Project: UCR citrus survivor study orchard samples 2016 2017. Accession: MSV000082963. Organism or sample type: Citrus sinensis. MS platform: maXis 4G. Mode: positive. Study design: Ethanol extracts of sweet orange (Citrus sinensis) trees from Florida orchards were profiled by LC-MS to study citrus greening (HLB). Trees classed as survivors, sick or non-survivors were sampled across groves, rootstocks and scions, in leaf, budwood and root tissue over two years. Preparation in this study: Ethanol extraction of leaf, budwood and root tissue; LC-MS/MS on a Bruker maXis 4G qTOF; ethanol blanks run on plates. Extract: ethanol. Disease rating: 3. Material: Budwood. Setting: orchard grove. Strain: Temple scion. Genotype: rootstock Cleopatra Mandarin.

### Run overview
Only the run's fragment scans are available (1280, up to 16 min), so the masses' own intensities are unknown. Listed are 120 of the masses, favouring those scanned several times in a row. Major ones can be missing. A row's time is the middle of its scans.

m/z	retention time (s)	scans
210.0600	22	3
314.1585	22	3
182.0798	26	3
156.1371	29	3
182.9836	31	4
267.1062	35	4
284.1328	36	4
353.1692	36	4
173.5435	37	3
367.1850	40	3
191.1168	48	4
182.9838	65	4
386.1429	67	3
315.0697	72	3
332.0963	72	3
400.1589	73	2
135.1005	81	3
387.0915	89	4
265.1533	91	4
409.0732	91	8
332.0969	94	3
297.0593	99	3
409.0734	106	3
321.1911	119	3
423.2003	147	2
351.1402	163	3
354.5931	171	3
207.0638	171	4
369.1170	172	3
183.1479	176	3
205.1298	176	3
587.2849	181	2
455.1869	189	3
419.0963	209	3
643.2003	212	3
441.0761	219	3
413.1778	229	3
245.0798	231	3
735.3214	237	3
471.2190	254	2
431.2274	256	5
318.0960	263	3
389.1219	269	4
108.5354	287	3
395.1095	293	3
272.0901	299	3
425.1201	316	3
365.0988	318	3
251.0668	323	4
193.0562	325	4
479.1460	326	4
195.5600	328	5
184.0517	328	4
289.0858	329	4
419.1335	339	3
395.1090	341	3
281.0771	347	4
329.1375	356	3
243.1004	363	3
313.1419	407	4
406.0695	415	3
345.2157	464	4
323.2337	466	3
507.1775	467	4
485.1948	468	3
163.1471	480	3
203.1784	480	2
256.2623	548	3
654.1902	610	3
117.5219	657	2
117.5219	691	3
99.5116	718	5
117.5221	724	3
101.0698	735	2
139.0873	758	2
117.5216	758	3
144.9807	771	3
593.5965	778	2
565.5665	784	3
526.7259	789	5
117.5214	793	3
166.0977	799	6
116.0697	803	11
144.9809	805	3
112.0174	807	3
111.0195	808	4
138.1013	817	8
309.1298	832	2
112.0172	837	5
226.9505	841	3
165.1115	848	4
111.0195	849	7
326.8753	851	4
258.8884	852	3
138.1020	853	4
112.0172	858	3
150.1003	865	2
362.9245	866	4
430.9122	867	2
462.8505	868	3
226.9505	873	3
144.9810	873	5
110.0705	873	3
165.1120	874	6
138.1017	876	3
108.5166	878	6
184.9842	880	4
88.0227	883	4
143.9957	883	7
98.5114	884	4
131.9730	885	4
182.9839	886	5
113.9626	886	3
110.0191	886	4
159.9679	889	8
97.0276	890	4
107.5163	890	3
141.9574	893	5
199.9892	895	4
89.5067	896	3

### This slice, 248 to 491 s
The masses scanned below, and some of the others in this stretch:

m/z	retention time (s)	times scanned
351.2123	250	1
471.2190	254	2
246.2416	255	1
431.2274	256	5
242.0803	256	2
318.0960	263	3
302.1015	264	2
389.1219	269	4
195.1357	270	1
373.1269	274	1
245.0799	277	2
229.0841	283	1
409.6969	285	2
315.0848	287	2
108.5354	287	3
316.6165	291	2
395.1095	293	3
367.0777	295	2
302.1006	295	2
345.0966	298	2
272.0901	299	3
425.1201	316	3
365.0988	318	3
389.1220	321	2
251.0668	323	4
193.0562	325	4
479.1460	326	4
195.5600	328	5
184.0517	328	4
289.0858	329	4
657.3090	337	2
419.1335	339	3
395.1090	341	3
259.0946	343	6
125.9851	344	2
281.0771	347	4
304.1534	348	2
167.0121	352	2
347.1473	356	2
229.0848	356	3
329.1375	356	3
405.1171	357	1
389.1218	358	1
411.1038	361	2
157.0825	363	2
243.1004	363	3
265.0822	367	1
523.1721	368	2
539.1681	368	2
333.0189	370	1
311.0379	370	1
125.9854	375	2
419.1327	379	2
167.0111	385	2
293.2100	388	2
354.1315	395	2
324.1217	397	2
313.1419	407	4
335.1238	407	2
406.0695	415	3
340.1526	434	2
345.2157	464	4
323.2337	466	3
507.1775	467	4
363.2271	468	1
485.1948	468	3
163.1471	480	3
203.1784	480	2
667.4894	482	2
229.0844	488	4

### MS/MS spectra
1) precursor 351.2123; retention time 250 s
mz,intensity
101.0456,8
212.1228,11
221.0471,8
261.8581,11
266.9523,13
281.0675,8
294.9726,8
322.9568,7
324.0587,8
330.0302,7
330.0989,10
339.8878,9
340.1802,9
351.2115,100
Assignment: Ion formula C18H32NaO5+; adduct and structure open. Another ion of the same compound would help confirm this.

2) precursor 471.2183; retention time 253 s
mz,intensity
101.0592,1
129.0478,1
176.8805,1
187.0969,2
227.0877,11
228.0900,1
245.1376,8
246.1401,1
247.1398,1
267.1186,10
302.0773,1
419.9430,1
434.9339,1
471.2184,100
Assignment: Best ion formula, uncertain: C21H36NaO10+. Estimated probability 0.68.
Structure candidates for C21H36O10 [M+Na]+, most likely first:
CC(O)COC(=O)CCCCC(=O)OCC(C)OC(=O)CCCCC(=O)OCC(C)O (in silico) (8%)
CC(COC(=O)CCCCC(=O)OCCCO)OC(=O)CCCCC(=O)OCCCO (in silico) (4%)
other (88%)
Peak formulas, by exact mass:
101.0592: C5H9O2+
187.0969: C9H15O4+
227.0877: C9H16NaO5+
267.1186: C12H20NaO5+
471.2184: C21H36NaO10+ (precursor)

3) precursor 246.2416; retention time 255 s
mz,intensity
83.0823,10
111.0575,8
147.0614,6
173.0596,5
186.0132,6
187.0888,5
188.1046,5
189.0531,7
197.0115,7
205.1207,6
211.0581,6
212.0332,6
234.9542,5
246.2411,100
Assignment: Best ion formula, uncertain: C14H32NO2+. This scan alone may not settle the call.

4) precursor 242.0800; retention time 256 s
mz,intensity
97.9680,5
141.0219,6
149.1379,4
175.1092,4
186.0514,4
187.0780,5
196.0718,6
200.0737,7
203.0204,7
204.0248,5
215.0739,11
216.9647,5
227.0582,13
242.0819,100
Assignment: Ion formula C14H12NO3+; adduct and structure open. This scan alone may not settle the call.

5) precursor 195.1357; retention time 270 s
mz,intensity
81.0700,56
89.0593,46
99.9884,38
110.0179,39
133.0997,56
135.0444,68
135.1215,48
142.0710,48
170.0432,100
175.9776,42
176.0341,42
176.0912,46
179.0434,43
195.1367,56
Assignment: By mass alone: 89.0593 C4H9O2+. Possible markers: 89.0593 (polyethylene glycol unit).

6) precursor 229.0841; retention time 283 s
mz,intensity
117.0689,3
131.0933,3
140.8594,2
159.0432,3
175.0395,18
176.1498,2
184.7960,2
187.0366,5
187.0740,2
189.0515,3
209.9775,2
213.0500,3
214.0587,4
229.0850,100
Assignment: Ion formula C14H13O3+; adduct and structure open. This scan alone may not settle the call.

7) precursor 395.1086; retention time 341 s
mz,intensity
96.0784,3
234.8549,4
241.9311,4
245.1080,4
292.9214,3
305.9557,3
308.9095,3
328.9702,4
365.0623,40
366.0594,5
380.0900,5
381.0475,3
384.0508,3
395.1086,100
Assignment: Best ion formula, uncertain: C20H20NaO7+. Estimated probability 0.68. Likely class: Flavonoids.
Peak formulas, by exact mass:
365.0623: C18H14NaO7+ (loss of C2H6)
395.1086: C20H20NaO7+ (precursor)

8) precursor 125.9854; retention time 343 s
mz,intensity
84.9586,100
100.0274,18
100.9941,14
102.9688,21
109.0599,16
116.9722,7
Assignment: Probably not a sample metabolite as such: calcium adduct ion, CaC3H4NO2+. This scan alone may not settle the call. Estimated probability 0.85.

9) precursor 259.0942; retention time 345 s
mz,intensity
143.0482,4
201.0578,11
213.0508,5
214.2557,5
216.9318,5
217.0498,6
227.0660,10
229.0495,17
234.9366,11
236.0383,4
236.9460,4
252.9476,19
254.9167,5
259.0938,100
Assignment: Ion formula C15H15O4+; adduct and structure open. This scan alone may not settle the call.

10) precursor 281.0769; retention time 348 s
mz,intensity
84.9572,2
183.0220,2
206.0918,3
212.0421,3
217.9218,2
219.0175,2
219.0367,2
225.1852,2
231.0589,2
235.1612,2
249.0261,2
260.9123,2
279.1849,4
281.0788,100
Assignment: Best ion formula, uncertain: C15H14NaO4+. This scan alone may not settle the call.

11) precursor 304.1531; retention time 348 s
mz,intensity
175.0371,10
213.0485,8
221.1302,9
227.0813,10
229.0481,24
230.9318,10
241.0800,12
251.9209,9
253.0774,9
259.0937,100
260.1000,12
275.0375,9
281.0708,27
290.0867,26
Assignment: Best ion formula, uncertain: C17H22NO4+. This scan alone may not settle the call. Some main peaks are unassigned, so the spectrum may be mixed.

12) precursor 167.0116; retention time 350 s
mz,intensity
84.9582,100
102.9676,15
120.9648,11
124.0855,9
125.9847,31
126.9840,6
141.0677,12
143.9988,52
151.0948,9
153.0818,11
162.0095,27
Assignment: Reads as inorganic or metal-containing ion. Estimated probability 0.80.

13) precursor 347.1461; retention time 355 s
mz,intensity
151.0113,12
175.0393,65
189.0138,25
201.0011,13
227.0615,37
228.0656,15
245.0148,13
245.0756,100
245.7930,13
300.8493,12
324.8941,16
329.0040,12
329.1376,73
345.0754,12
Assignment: Best ion formula, uncertain: C17H24NaO6+. Some main peaks are unassigned, so the spectrum may be mixed.

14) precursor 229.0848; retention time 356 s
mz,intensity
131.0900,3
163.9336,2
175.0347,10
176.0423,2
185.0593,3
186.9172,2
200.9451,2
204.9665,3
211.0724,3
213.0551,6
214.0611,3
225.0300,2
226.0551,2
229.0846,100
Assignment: Best ion formula, uncertain: C14H13O3+.

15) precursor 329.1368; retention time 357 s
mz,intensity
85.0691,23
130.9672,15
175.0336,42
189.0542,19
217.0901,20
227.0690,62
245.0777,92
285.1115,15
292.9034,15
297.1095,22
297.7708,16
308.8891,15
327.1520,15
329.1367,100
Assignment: Best ion formula, uncertain: C19H21O5+. This scan alone may not settle the call. Some main peaks are unassigned, so the spectrum may be mixed.

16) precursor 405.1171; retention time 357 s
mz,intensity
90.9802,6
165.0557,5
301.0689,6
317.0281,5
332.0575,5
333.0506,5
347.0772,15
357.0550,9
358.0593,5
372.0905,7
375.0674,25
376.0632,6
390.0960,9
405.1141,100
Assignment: C20H21O9+; most likely C20H20O9 as [M+H]+. No structure assigned.

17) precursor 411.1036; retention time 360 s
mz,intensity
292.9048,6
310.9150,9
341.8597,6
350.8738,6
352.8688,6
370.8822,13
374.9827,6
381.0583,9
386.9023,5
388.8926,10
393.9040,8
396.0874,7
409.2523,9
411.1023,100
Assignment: Best ion formula, uncertain: C20H20NaO8+. This scan alone may not settle the call.

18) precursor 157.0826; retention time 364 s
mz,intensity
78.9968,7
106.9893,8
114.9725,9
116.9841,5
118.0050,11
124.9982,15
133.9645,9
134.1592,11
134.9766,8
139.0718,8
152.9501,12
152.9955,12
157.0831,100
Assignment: Best ion formula, uncertain: C6H14NaO3+. This spectrum alone may not be enough to confirm it.

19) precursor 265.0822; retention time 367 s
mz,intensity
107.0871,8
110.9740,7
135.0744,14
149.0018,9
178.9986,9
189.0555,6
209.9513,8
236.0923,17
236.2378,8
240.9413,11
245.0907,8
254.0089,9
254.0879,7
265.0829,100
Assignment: Best ion formula, uncertain: C15H14NaO3+. Another ion of the same compound would help confirm this.

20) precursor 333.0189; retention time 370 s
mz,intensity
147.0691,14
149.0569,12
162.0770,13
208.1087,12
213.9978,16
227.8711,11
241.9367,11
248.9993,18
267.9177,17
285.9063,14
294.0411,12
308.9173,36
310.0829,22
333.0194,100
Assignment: Ion formula C14H9ClF2N2NaO2+; adduct and structure open. Another ion of the same compound would help confirm this. Some main peaks are unassigned, so the spectrum may be mixed.

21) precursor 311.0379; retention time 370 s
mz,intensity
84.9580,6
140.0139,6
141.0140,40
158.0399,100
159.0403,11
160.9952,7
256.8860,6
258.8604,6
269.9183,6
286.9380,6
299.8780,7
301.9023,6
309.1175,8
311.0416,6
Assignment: Tentatively Diflubenzuron, O=C(NC(=O)c1c(F)cccc1F)Nc1ccc(Cl)cc1 (C14H9ClF2N2O2, [M+H]+). Estimated probability 0.58.
Structure candidates for C14H9ClF2N2O2 [M+H]+, most likely first:
Diflubenzuron, O=C(NC(=O)c1c(F)cccc1F)Nc1ccc(Cl)cc1 (58%)
N-[(4-chlorophenyl)carbamoyl]-2,4-difluorobenzamide, O=C(NC(=O)c1ccc(F)cc1F)Nc1ccc(Cl)cc1 (4%)
other (38%)
Peak formulas, by exact mass:
160.9952: C7H4ClF2+ (loss of C7H6N2O2)
311.0416: C14H10ClF2N2O2+ (precursor)

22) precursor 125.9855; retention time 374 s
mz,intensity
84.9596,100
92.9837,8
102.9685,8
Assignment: Probably not a sample metabolite as such: calcium adduct ion, CaC3H4NO2+. This scan alone may not settle the call. Estimated probability 0.88.

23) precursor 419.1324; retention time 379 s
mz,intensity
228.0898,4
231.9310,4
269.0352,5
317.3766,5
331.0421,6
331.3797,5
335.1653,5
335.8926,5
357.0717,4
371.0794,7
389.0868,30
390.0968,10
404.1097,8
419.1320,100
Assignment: Best ion formula, uncertain: C21H23O9+.

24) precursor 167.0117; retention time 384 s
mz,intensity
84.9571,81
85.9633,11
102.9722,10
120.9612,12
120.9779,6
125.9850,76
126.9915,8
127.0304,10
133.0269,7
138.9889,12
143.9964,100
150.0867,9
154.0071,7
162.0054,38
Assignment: Reads as inorganic or metal-containing ion. Estimated probability 0.80.

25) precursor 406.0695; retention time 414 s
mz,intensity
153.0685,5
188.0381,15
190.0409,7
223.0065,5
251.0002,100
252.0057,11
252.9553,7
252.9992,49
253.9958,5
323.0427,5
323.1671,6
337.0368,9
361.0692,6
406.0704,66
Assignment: [M+H]+ of C19H17Cl2N3O3, probably Difenoconazole, CC1COC(Cn2cncn2)(c2ccc(Oc3ccc(Cl)cc3)cc2Cl)O1. Estimated probability 0.86.
Structure candidates for C19H17Cl2N3O3 [M+H]+, most likely first:
Difenoconazole, CC1COC(Cn2cncn2)(c2ccc(Oc3ccc(Cl)cc3)cc2Cl)O1 (86%)
other (14%)
Peak formulas, by exact mass:
337.0368: C17H15Cl2O3+ (*CC1(c2ccc(Oc3ccc(Cl)cc3)cc2Cl)OCC(C)O1)
406.0704: C19H18Cl2N3O3+ (precursor)

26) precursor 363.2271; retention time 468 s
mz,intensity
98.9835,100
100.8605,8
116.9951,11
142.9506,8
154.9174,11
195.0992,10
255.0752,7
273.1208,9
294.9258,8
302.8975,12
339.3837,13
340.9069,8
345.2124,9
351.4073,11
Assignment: Best ion formula, uncertain: C16H37NaO5P+. Another ion of the same compound would help confirm this.

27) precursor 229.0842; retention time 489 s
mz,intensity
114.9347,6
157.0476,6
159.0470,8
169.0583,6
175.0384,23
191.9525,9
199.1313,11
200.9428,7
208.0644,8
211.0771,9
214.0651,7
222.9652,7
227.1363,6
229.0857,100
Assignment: Ion formula C14H13O3+; adduct and structure open. This scan alone may not settle the call.

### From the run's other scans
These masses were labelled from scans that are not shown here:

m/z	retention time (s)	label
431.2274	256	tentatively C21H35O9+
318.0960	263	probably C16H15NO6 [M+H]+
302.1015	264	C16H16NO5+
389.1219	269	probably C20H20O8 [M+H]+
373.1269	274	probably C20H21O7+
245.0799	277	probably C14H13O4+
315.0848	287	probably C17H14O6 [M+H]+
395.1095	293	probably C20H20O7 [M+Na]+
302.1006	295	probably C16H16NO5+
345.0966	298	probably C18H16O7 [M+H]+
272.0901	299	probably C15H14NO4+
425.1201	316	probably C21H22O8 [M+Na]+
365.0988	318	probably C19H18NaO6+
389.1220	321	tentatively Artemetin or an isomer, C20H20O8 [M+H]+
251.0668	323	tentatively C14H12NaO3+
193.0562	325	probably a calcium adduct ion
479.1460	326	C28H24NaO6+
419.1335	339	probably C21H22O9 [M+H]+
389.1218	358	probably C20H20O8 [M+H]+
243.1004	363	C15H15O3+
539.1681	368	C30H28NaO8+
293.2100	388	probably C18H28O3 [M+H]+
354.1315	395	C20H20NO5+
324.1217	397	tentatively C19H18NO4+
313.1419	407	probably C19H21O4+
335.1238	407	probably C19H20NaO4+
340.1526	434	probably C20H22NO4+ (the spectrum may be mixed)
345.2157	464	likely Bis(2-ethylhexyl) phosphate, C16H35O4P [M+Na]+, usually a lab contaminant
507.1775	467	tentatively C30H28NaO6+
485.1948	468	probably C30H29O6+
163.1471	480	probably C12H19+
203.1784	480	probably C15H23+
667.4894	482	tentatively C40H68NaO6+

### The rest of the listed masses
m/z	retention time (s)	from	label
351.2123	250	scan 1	probably C18H32NaO5+
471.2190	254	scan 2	tentatively C21H36NaO10+
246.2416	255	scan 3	tentatively C14H32NO2+
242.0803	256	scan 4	probably C14H12NO3+
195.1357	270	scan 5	unknown
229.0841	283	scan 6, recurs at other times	probably C14H13O3+ (perhaps background, or a peak's tail)
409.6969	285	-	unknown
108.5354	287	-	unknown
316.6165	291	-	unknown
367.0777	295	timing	probably [M+Na]+ of the molecule that gives 345.0966 (C18H16O7)
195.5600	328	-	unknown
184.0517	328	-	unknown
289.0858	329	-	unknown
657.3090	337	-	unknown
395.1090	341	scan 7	tentatively C20H20NaO7+
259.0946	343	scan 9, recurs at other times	probably C15H15O4+ (perhaps background, or a peak's tail)
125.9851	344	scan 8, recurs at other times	probably a calcium adduct ion (perhaps background, or a peak's tail)
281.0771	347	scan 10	tentatively C15H14NaO4+
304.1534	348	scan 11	tentatively C17H22NO4+ (the spectrum may be mixed)
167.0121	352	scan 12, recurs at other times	probably an inorganic or metal-containing ion (perhaps background, or a peak's tail)
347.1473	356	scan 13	tentatively C17H24NaO6+ (the spectrum may be mixed)
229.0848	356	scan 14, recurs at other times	tentatively C14H13O3+ (perhaps background, or a peak's tail)
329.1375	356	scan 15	tentatively C19H21O5+ (the spectrum may be mixed)
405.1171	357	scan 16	probably C20H20O9 [M+H]+
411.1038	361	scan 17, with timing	probably [M+Na]+ of the molecule that gives 389.1218 (C20H20O8)
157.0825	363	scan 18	tentatively C6H14NaO3+
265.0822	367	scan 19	tentatively C15H14NaO3+
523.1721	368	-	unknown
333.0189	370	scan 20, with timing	probably [M+Na]+ of the molecule that gives 311.0379 (tentatively Diflubenzuron)
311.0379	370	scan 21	tentatively Diflubenzuron, C14H9ClF2N2O2 [M+H]+
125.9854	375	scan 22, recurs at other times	probably a calcium adduct ion (perhaps background, or a peak's tail)
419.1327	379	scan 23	tentatively C21H23O9+
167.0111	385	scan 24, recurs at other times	probably an inorganic or metal-containing ion (perhaps background, or a peak's tail)
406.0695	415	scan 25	likely Difenoconazole, C19H17Cl2N3O3 [M+H]+
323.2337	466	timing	probably [M+H]+ of the molecule that gives 345.2157 (likely Bis(2-ethylhexyl) phosphate), usually a lab contaminant
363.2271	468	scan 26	tentatively C16H37NaO5P+
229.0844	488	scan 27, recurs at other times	probably C14H13O3+ (perhaps background, or a peak's tail)

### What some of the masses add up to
- At 298 s, 2 masses probably come from one molecule, C18H16O7: 345.0966 [M+H]+ and 367.0777 [M+Na]+.
- At 358 s, 2 masses probably come from one molecule, C20H20O8: 389.1218 [M+H]+ and 411.1038 [M+Na]+.
- At 370 s, 2 masses probably come from one molecule, tentatively Diflubenzuron (C14H9ClF2N2O2): 311.0379 [M+H]+ and 333.0189 [M+Na]+.
- At 464 s, 2 masses probably come from one molecule, likely Bis(2-ethylhexyl) phosphate (C16H35O4P), usually a lab contaminant: 345.2157 [M+Na]+ and 323.2337 [M+H]+.